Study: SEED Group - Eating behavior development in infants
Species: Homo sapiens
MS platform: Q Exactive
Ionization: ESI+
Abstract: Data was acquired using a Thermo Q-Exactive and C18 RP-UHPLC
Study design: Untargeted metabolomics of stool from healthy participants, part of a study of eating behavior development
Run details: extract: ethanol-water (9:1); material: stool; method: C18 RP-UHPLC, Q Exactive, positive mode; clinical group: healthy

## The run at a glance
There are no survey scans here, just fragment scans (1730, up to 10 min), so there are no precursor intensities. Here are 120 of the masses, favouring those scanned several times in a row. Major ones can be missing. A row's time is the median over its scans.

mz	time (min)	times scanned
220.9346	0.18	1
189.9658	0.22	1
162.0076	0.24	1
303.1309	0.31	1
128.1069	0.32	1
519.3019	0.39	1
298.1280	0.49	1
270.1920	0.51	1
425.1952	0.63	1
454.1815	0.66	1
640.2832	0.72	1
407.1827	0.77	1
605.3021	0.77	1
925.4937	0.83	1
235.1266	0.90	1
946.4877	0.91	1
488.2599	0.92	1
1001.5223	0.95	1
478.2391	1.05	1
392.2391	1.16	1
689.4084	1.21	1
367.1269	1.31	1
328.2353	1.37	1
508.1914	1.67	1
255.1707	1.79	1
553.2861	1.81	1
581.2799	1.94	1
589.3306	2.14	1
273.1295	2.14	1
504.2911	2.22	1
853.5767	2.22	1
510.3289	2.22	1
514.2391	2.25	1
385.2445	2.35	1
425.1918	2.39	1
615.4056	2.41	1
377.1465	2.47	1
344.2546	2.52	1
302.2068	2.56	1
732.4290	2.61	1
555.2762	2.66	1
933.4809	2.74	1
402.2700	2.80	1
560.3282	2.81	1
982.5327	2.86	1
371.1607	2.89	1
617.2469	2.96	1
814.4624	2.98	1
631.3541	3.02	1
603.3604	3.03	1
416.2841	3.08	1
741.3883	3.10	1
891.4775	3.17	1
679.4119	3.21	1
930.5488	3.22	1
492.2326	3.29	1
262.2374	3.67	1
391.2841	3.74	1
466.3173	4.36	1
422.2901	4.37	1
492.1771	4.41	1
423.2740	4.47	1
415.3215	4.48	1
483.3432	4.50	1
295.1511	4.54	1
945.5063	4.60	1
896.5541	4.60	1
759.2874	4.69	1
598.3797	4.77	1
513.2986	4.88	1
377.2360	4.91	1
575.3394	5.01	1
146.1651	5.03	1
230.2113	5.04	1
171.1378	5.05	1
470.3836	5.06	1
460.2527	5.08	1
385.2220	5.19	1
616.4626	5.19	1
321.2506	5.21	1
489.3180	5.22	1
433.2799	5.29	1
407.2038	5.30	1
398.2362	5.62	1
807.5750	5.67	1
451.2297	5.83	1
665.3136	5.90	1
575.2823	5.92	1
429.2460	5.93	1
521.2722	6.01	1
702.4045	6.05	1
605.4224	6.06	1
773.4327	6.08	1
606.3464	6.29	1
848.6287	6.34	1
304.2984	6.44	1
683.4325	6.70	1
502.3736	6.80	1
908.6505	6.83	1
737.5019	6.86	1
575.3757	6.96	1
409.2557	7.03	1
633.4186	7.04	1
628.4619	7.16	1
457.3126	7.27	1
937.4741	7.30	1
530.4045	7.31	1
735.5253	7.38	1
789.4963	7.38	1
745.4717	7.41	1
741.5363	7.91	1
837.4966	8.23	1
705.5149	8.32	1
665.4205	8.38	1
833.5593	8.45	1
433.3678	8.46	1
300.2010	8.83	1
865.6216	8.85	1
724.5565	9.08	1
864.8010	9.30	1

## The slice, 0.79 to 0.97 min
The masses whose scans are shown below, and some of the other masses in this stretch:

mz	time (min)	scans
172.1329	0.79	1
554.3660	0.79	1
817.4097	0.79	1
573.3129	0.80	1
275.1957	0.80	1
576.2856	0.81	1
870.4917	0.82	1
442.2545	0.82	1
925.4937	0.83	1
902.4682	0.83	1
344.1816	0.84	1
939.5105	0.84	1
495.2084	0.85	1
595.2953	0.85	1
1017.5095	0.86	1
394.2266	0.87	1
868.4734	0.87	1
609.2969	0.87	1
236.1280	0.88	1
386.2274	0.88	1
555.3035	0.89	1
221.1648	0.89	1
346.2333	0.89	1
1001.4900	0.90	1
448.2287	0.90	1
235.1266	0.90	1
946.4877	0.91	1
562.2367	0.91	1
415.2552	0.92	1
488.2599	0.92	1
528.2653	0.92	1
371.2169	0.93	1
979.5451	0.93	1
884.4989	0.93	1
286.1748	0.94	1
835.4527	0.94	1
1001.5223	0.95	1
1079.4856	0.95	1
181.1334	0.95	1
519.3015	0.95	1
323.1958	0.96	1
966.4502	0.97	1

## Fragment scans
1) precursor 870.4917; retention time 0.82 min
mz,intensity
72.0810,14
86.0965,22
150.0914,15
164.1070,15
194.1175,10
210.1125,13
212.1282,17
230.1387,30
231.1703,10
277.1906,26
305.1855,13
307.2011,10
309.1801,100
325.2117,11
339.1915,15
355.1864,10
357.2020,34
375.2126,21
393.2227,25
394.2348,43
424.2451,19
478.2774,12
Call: Fragments with one fitting formula: 150.0914 C9H12NO+, 86.0965 C5H12N+, 72.0810 C4H10N+.

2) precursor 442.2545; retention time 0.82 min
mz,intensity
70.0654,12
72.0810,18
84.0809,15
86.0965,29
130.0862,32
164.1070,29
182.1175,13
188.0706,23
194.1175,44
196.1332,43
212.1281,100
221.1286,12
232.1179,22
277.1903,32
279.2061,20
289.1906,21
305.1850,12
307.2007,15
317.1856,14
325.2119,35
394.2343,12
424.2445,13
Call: C21H36N3O7+; most likely C21H35N3O7 as [M+H]+. No structure assigned. (p = 0.85).
Peak assignments: 70.0654 C4H8N+ | 72.0810 C4H10N+ | 84.0809 C5H10N+ | 86.0965 C5H12N+ | 130.0862 C6H12NO2+ | 164.1070 C10H14NO+ | 182.1175 C10H16NO2+ | 188.0706 C11H10NO2+ | 194.1175 C11H16NO2+ | 196.1332 C11H18NO2+ | 212.1281 C11H18NO3+ | 221.1286 C12H17N2O2+ | 232.1179 C10H18NO5+ | 277.1903 C16H25N2O2+ | 279.2061 C16H27N2O2+ | 289.1906 C17H25N2O2+ | 305.1850 C17H25N2O3+ | 307.2007 C17H27N2O3+ | 317.1856 C18H25N2O3+ | 325.2119 C17H29N2O4+ | 394.2343 C20H32N3O5+ loss of CH4O2 | 424.2445 C21H34N3O6+ loss of H2O

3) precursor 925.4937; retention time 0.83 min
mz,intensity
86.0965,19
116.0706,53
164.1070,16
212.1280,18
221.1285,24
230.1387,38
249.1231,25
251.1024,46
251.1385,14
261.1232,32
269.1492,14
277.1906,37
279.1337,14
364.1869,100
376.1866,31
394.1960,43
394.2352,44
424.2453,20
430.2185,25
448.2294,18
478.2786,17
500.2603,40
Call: Fragments with one fitting formula: 116.0706 C5H10NO2+, 86.0965 C5H12N+.

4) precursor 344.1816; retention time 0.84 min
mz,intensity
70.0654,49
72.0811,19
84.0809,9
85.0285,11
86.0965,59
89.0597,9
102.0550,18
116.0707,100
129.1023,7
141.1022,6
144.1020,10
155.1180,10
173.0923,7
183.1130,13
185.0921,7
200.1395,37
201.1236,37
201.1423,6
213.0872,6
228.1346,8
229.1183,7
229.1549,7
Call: [M+H]+ of C15H25N3O6; a weak lead is Asp-Ile-Pro, CCC(C)C(NC(=O)C(N)CC(=O)O)C(=O)N1CCCC1C(=O)O or something close to it. (p = 0.52). Class: Carboxylic acids and derivatives.
Chance of each structure for C15H25N3O6 [M+H]+: Asp-Ile-Pro, CCC(C)C(NC(=O)C(N)CC(=O)O)C(=O)N1CCCC1C(=O)O, p=0.32 | Asp-Leu-Pro, CC(C)CC(NC(=O)C(N)CC(=O)O)C(=O)N1CCCC1C(=O)O, p=0.05 | something else, p=0.63
Peak assignments: 70.0654 C4H8N+ | 72.0811 C4H10N+ | 84.0809 C5H10N+ | 85.0285 C4H5O2+ | 86.0965 C5H12N+ | 89.0597 C4H9O2+ | 102.0550 C4H8NO2+ | 116.0707 C5H10NO2+ | 129.1023 C6H13N2O+ | 141.1022 C7H13N2O+ | 144.1020 C7H14NO2+ | 155.1180 C8H15N2O+ | 173.0923 C7H13N2O3+ | 183.1130 C9H15N2O2+ | 185.0921 C8H13N2O3+ | 200.1395 C9H18N3O2+ | 201.1236 C9H17N2O3+ | 213.0872 C9H13N2O4+ | 228.1346 C10H18N3O3+ | 229.1183 C10H17N2O4+ | 229.1549 C11H21N2O3+

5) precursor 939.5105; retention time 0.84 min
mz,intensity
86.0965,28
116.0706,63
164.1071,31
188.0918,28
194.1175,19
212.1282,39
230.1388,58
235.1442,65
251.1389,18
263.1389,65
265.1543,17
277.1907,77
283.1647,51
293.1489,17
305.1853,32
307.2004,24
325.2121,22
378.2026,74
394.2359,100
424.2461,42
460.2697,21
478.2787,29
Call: Fragments with one fitting formula: 164.1071 C10H14NO+, 116.0706 C5H10NO2+, 86.0965 C5H12N+.

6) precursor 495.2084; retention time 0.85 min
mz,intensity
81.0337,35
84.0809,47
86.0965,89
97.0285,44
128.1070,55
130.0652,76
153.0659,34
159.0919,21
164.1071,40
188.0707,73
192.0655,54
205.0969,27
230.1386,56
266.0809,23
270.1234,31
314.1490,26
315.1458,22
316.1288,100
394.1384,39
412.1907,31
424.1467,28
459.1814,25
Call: Neutral losses: C6H12O6 to 315.1458. Fragments with one fitting formula: 164.1071 C10H14NO+, 159.0919 C10H11N2+, 153.0659 C7H9N2O2+, 130.0652 C9H8N+, 128.1070 C7H14NO+, 97.0285 C5H5O2+, 86.0965 C5H12N+, 84.0809 C5H10N+, 81.0337 C5H5O+. Tentative formulas, best first: C22H31N4O9+ 0.09.

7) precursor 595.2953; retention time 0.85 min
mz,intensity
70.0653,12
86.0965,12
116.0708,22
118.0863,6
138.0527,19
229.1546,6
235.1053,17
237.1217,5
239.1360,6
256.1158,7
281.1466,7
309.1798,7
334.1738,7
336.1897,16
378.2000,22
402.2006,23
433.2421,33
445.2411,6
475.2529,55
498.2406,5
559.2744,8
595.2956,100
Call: C26H44N4NaO10+; most likely C26H44N4O10 as [M+Na]+. No structure assigned. (p = 0.95).
Peak assignments: 70.0653 C4H8N+ | 86.0965 C5H12N+ | 116.0708 C5H10NO2+ | 118.0863 C5H12NO2+ | 138.0527 C5H9NNaO2+ | 229.1546 C11H21N2O3+ | 235.1053 C10H16N2NaO3+ | 237.1217 C10H18N2NaO3+ | 256.1158 C10H19NNaO5+ | 334.1738 C15H25N3NaO4+ | 336.1897 C15H27N3NaO4+ | 378.2000 C17H29N3NaO5+ | 402.2006 C19H29N3NaO5+ | 433.2421 C20H34N4NaO5+ | 498.2406 C21H37N3NaO9+ loss of C5H7NO | 595.2956 C26H44N4NaO10+ (precursor)

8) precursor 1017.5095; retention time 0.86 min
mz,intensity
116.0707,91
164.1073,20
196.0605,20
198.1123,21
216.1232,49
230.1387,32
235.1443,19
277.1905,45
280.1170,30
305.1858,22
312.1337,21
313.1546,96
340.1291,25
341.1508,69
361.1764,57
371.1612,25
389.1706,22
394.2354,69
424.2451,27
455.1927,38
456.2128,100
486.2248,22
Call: Fragments with one fitting formula: 164.1073 C10H14NO+, 116.0707 C5H10NO2+.

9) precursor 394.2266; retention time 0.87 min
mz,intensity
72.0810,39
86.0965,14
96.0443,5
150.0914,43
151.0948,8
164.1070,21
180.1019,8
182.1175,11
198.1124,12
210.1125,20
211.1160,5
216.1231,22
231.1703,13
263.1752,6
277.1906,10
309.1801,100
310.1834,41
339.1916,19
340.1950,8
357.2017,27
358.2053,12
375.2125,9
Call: Fragments with one fitting formula: 164.1070 C10H14NO+, 150.0914 C9H12NO+, 86.0965 C5H12N+, 72.0810 C4H10N+.

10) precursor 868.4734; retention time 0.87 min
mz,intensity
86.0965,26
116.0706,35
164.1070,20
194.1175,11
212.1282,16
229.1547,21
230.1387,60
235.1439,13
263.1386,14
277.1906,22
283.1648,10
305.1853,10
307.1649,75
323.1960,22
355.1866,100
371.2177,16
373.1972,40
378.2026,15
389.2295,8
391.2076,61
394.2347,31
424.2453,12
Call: Fragments with one fitting formula: 164.1070 C10H14NO+, 116.0706 C5H10NO2+, 86.0965 C5H12N+.

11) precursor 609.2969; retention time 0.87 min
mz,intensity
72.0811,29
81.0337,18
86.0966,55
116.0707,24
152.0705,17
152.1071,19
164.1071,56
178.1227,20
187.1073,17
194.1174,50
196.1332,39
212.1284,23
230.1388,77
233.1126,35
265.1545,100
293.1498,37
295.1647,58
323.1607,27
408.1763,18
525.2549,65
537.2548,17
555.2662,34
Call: Neutral losses: 3 H2O to 555.2662. Fragments with one fitting formula: 164.1071 C10H14NO+, 152.1071 C9H14NO+, 116.0707 C5H10NO2+, 86.0966 C5H12N+, 81.0337 C5H5O+, 72.0811 C4H10N+. Tentative formulas, best first: C25H45N4O13+ 0.09.

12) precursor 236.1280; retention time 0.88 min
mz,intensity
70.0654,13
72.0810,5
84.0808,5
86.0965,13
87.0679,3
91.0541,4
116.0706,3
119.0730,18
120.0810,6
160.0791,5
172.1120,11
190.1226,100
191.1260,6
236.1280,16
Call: C13H18NO3+; most likely C13H17NO3 as [M+H]+. No structure assigned. (p = 0.96). Class: Carboxylic acids and derivatives.
Chance of each structure for C13H17NO3 [M+H]+: CC(=O)C(C)NC(Cc1ccccc1)C(=O)O (in silico), p=0.19 | something else, p=0.81
Peak assignments: 70.0654 C4H8N+ | 72.0810 C4H10N+ | 84.0808 C5H10N+ | 86.0965 C5H12N+ | 119.0730 C8H9N+• | 120.0810 C8H10N+ | 172.1120 C12H14N+ loss of CH2O2 + H2O | 190.1226 C12H16NO+ loss of CH2O2 | 236.1280 C13H18NO3+ (precursor)

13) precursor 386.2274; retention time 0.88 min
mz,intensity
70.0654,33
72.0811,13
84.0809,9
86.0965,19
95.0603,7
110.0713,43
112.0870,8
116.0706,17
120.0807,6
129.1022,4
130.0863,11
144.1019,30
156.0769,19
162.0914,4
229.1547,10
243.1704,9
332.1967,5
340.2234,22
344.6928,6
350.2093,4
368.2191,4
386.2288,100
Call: Ion formula probably C18H32N3O6+. (p = 0.74).
Peak assignments: 70.0654 C4H8N+ | 72.0811 C4H10N+ | 84.0809 C5H10N+ | 86.0965 C5H12N+ | 95.0603 C5H7N2+ | 110.0713 C5H8N3+ | 112.0870 C5H10N3+ | 116.0706 C5H10NO2+ | 120.0807 C8H10N+ | 129.1022 C6H13N2O+ | 130.0863 C6H12NO2+ | 144.1019 C7H14NO2+ | 156.0769 C6H10N3O2+ | 162.0914 C10H12NO+ | 229.1547 C11H21N2O3+ | 243.1704 C12H23N2O3+ | 332.1967 C18H26N3O3+ loss of 3 H2O | 340.2234 C17H30N3O4+ loss of CH2O2 | 350.2093 C18H28N3O4+ loss of 2 H2O | 368.2191 C18H30N3O5+ loss of H2O | 386.2288 C18H32N3O6+ (precursor)

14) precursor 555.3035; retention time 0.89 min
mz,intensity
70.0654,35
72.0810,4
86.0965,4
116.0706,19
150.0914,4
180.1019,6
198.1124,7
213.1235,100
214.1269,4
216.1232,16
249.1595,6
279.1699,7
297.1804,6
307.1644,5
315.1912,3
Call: Ion formula probably C26H43N4O9+. (p = 0.69).
Peak assignments: 70.0654 C4H8N+ | 116.0706 C5H10NO2+ | 180.1019 C10H14NO2+ | 198.1124 C10H16NO3+ | 213.1235 C10H17N2O3+ | 216.1232 C10H18NO4+ | 249.1595 C14H21N2O2+ | 279.1699 C15H23N2O3+ | 297.1804 C15H25N2O4+ | 307.1644 C16H23N2O4+

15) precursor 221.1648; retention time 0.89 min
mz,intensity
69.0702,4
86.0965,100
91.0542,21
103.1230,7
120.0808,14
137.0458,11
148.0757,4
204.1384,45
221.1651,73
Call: C13H21N2O+; most likely C13H20N2O as [M+H]+. No structure assigned. (p = 0.99). Class: Benzene and substituted derivatives.
Chance of each structure for C13H20N2O [M+H]+: N-(5-aminopentyl)-2-phenylacetamide, NCCCCCNC(=O)Cc1ccccc1 (in silico), p=0.23 | something else, p=0.77
Peak assignments: 86.0965 C5H12N+ | 91.0542 C7H7+ | 103.1230 C5H15N2+ | 120.0808 C8H10N+ | 204.1384 C13H18NO+ loss of NH3 | 221.1651 C13H21N2O+ (precursor)

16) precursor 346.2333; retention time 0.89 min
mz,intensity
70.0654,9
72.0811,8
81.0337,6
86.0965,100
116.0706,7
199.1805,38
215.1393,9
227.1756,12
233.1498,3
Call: [M+H]+ of C16H31N3O5; a weak lead is Leu-Leu-Thr, CC(C)CC(N)C(=O)NC(CC(C)C)C(=O)NC(C(=O)O)C(C)O or something close to it. (p = 0.50). Class: Polypeptides.
Peak assignments: 70.0654 C4H8N+ | 72.0811 C4H10N+ | 81.0337 C5H5O+ | 86.0965 C5H12N+ | 116.0706 C5H10NO2+ | 199.1805 C11H23N2O+ | 215.1393 C10H19N2O3+ | 227.1756 C12H23N2O2+

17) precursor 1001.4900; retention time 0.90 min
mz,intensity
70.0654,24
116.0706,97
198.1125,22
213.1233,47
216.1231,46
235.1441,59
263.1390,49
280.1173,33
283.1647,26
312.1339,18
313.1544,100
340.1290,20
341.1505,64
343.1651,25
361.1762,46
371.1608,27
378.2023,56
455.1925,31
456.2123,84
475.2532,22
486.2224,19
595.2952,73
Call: Fragments with one fitting formula: 116.0706 C5H10NO2+, 70.0654 C4H8N+.

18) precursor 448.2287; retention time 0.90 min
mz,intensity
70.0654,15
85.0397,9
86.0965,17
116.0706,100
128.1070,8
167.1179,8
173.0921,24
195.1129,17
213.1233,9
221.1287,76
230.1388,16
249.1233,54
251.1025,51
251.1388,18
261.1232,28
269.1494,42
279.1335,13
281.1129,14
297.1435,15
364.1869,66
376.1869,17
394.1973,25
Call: C19H34N3O9+; most likely C19H33N3O9 as [M+H]+. No structure assigned. (p = 0.77).
Chance of each structure for C19H33N3O9 [M+H]+: CC(C)CC(NC(=O)CNCC(=O)C(O)C(O)C(O)CO)C(=O)N1CCCC1C(=O)O (in silico), p=0.12 | CCC(C)C(NC(=O)CNCC(=O)C(O)C(O)C(O)CO)C(=O)N1CCCC1C(=O)O (in silico), p=0.05 | something else, p=0.83
Peak assignments: 70.0654 C4H8N+ | 85.0397 C3H5N2O+ | 86.0965 C5H12N+ | 116.0706 C5H10NO2+ | 128.1070 C7H14NO+ | 167.1179 C9H15N2O+ | 173.0921 C7H13N2O3+ | 195.1129 C10H15N2O2+ | 213.1233 C10H17N2O3+ | 221.1287 C12H17N2O2+ | 230.1388 C11H20NO4+ | 251.1388 C13H19N2O3+ | 269.1494 C13H21N2O4+ | 297.1435 C14H21N2O5+ | 364.1869 C18H26N3O5+ | 376.1869 C19H26N3O5+ | 394.1973 C19H28N3O6+ loss of 3 H2O

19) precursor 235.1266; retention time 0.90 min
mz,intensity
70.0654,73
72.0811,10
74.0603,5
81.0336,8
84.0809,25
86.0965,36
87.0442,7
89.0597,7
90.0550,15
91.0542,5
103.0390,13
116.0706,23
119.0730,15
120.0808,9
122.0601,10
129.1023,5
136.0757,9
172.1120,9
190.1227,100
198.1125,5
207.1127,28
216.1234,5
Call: Fragments with one fitting formula: 172.1120 C12H14N+, 120.0808 C8H10N+, 84.0809 C5H10N+, 72.0811 C4H10N+, 70.0654 C4H8N+.

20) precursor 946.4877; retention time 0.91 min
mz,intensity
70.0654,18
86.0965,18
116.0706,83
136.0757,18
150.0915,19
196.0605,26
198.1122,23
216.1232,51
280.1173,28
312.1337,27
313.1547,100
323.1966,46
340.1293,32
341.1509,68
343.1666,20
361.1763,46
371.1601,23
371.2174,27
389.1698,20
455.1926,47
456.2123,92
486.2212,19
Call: Fragments with one fitting formula: 150.0915 C9H12NO+, 136.0757 C8H10NO+, 116.0706 C5H10NO2+, 86.0965 C5H12N+, 70.0654 C4H8N+.

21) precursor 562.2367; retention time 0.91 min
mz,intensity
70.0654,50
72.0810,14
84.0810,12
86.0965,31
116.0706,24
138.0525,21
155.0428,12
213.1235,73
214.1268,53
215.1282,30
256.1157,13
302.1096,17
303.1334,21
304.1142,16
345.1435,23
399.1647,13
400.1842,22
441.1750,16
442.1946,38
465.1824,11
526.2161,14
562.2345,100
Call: C25H37N3NaO10+; most likely C25H37N3O10 as [M+Na]+. No structure assigned. (p = 0.97). Class: Carboxylic acids and derivatives.
Chance of each structure for C25H37N3O10 [M+Na]+: CC(C)C(NCC(=O)C(O)C(O)C(O)CO)C(=O)NC(Cc1ccc(O)cc1)C(=O)N1CCCC1C(=O)O (in silico), p=0.11 | something else, p=0.89
Peak assignments: 70.0654 C4H8N+ | 72.0810 C4H10N+ | 84.0810 C5H10N+ | 86.0965 C5H12N+ | 116.0706 C5H10NO2+ | 138.0525 C5H9NNaO2+ | 155.0428 C4H8N2NaO3+ | 213.1235 C10H17N2O3+ | 215.1282 C11H19O4+ | 256.1157 C10H19NNaO5+ | 303.1334 C16H19N2O4+ | 400.1842 C19H27N3NaO5+ | 442.1946 C21H29N3NaO6+ | 465.1824 C20H30N2NaO9+ loss of C5H7NO | 562.2345 C25H37N3NaO10+ (precursor)

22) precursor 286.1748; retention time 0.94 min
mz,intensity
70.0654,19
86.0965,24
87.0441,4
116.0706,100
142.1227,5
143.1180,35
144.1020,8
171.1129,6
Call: [M+H]+ of C13H23N3O4; a weak lead is Ala-Val-Pro, CC(N)C(=O)NC(C(=O)N1CCCC1C(=O)O)C(C)C or something close to it. (p = 0.52). Class: Carboxylic acids and derivatives.
Chance of each structure for C13H23N3O4 [M+H]+: Ala-Val-Pro, CC(N)C(=O)NC(C(=O)N1CCCC1C(=O)O)C(C)C, p=0.32 | Val-Ala-Pro, CC(NC(=O)C(N)C(C)C)C(=O)N1CCCC1C(=O)O, p=0.04 | CC(C)CC(N)C(=O)NCC(=O)N1CCCC1C(=O)O, p=0.04 | something else, p=0.60
Peak assignments: 70.0654 C4H8N+ | 86.0965 C5H12N+ | 116.0706 C5H10NO2+ | 142.1227 C8H16NO+ | 143.1180 C7H15N2O+ | 144.1020 C7H14NO2+ | 171.1129 C8H15N2O2+

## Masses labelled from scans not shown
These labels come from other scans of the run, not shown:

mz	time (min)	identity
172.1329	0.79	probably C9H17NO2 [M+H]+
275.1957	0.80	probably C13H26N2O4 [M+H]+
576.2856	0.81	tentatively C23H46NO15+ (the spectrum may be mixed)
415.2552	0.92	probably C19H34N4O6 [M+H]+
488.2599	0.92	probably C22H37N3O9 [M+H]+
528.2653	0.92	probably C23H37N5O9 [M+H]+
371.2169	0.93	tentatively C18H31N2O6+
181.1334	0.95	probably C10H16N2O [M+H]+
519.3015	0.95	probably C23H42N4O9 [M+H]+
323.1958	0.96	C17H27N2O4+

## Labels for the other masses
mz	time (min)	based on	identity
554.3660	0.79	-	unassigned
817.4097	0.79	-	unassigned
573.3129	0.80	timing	probably [M+H]+ of the molecule that gives 595.2953 (C26H44N4O10)
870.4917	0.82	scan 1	unassigned
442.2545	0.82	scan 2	probably C21H35N3O7 [M+H]+
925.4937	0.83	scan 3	unassigned
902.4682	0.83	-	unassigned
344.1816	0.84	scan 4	tentatively Asp-Ile-Pro or an isomer, C15H25N3O6 [M+H]+
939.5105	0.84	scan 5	unassigned
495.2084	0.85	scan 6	unassigned
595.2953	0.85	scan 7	probably C26H44N4O10 [M+Na]+
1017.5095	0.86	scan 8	unassigned
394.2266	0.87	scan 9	unassigned
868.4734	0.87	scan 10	unassigned
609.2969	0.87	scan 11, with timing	probably [2M+K]+ of the molecule that gives 286.1748 (tentatively Ala-Val-Pro or an isomer)
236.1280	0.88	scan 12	probably C13H17NO3 [M+H]+
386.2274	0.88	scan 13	tentatively C18H32N3O6+
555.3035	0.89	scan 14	tentatively C26H43N4O9+
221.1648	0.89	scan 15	probably C13H20N2O [M+H]+
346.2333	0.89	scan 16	tentatively Leu-Leu-Thr or an isomer, C16H31N3O5 [M+H]+
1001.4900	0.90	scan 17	unassigned
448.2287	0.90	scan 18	probably C19H33N3O9 [M+H]+
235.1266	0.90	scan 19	unassigned
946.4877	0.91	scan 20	unassigned
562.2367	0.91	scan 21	probably C25H37N3O10 [M+Na]+
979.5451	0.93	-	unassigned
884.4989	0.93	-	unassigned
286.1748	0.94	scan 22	tentatively Ala-Val-Pro or an isomer, C13H23N3O4 [M+H]+
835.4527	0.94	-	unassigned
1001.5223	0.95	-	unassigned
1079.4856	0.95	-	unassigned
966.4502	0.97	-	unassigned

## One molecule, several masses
- At 0.85 min, 2 masses probably come from one molecule, C26H44N4O10: 595.2953 [M+Na]+ and 573.3129 [M+H]+.
- At 0.94 min, 2 masses probably come from one molecule, tentatively Ala-Val-Pro or an isomer (C13H23N3O4): 286.1748 [M+H]+ and 609.2969 [2M+K]+.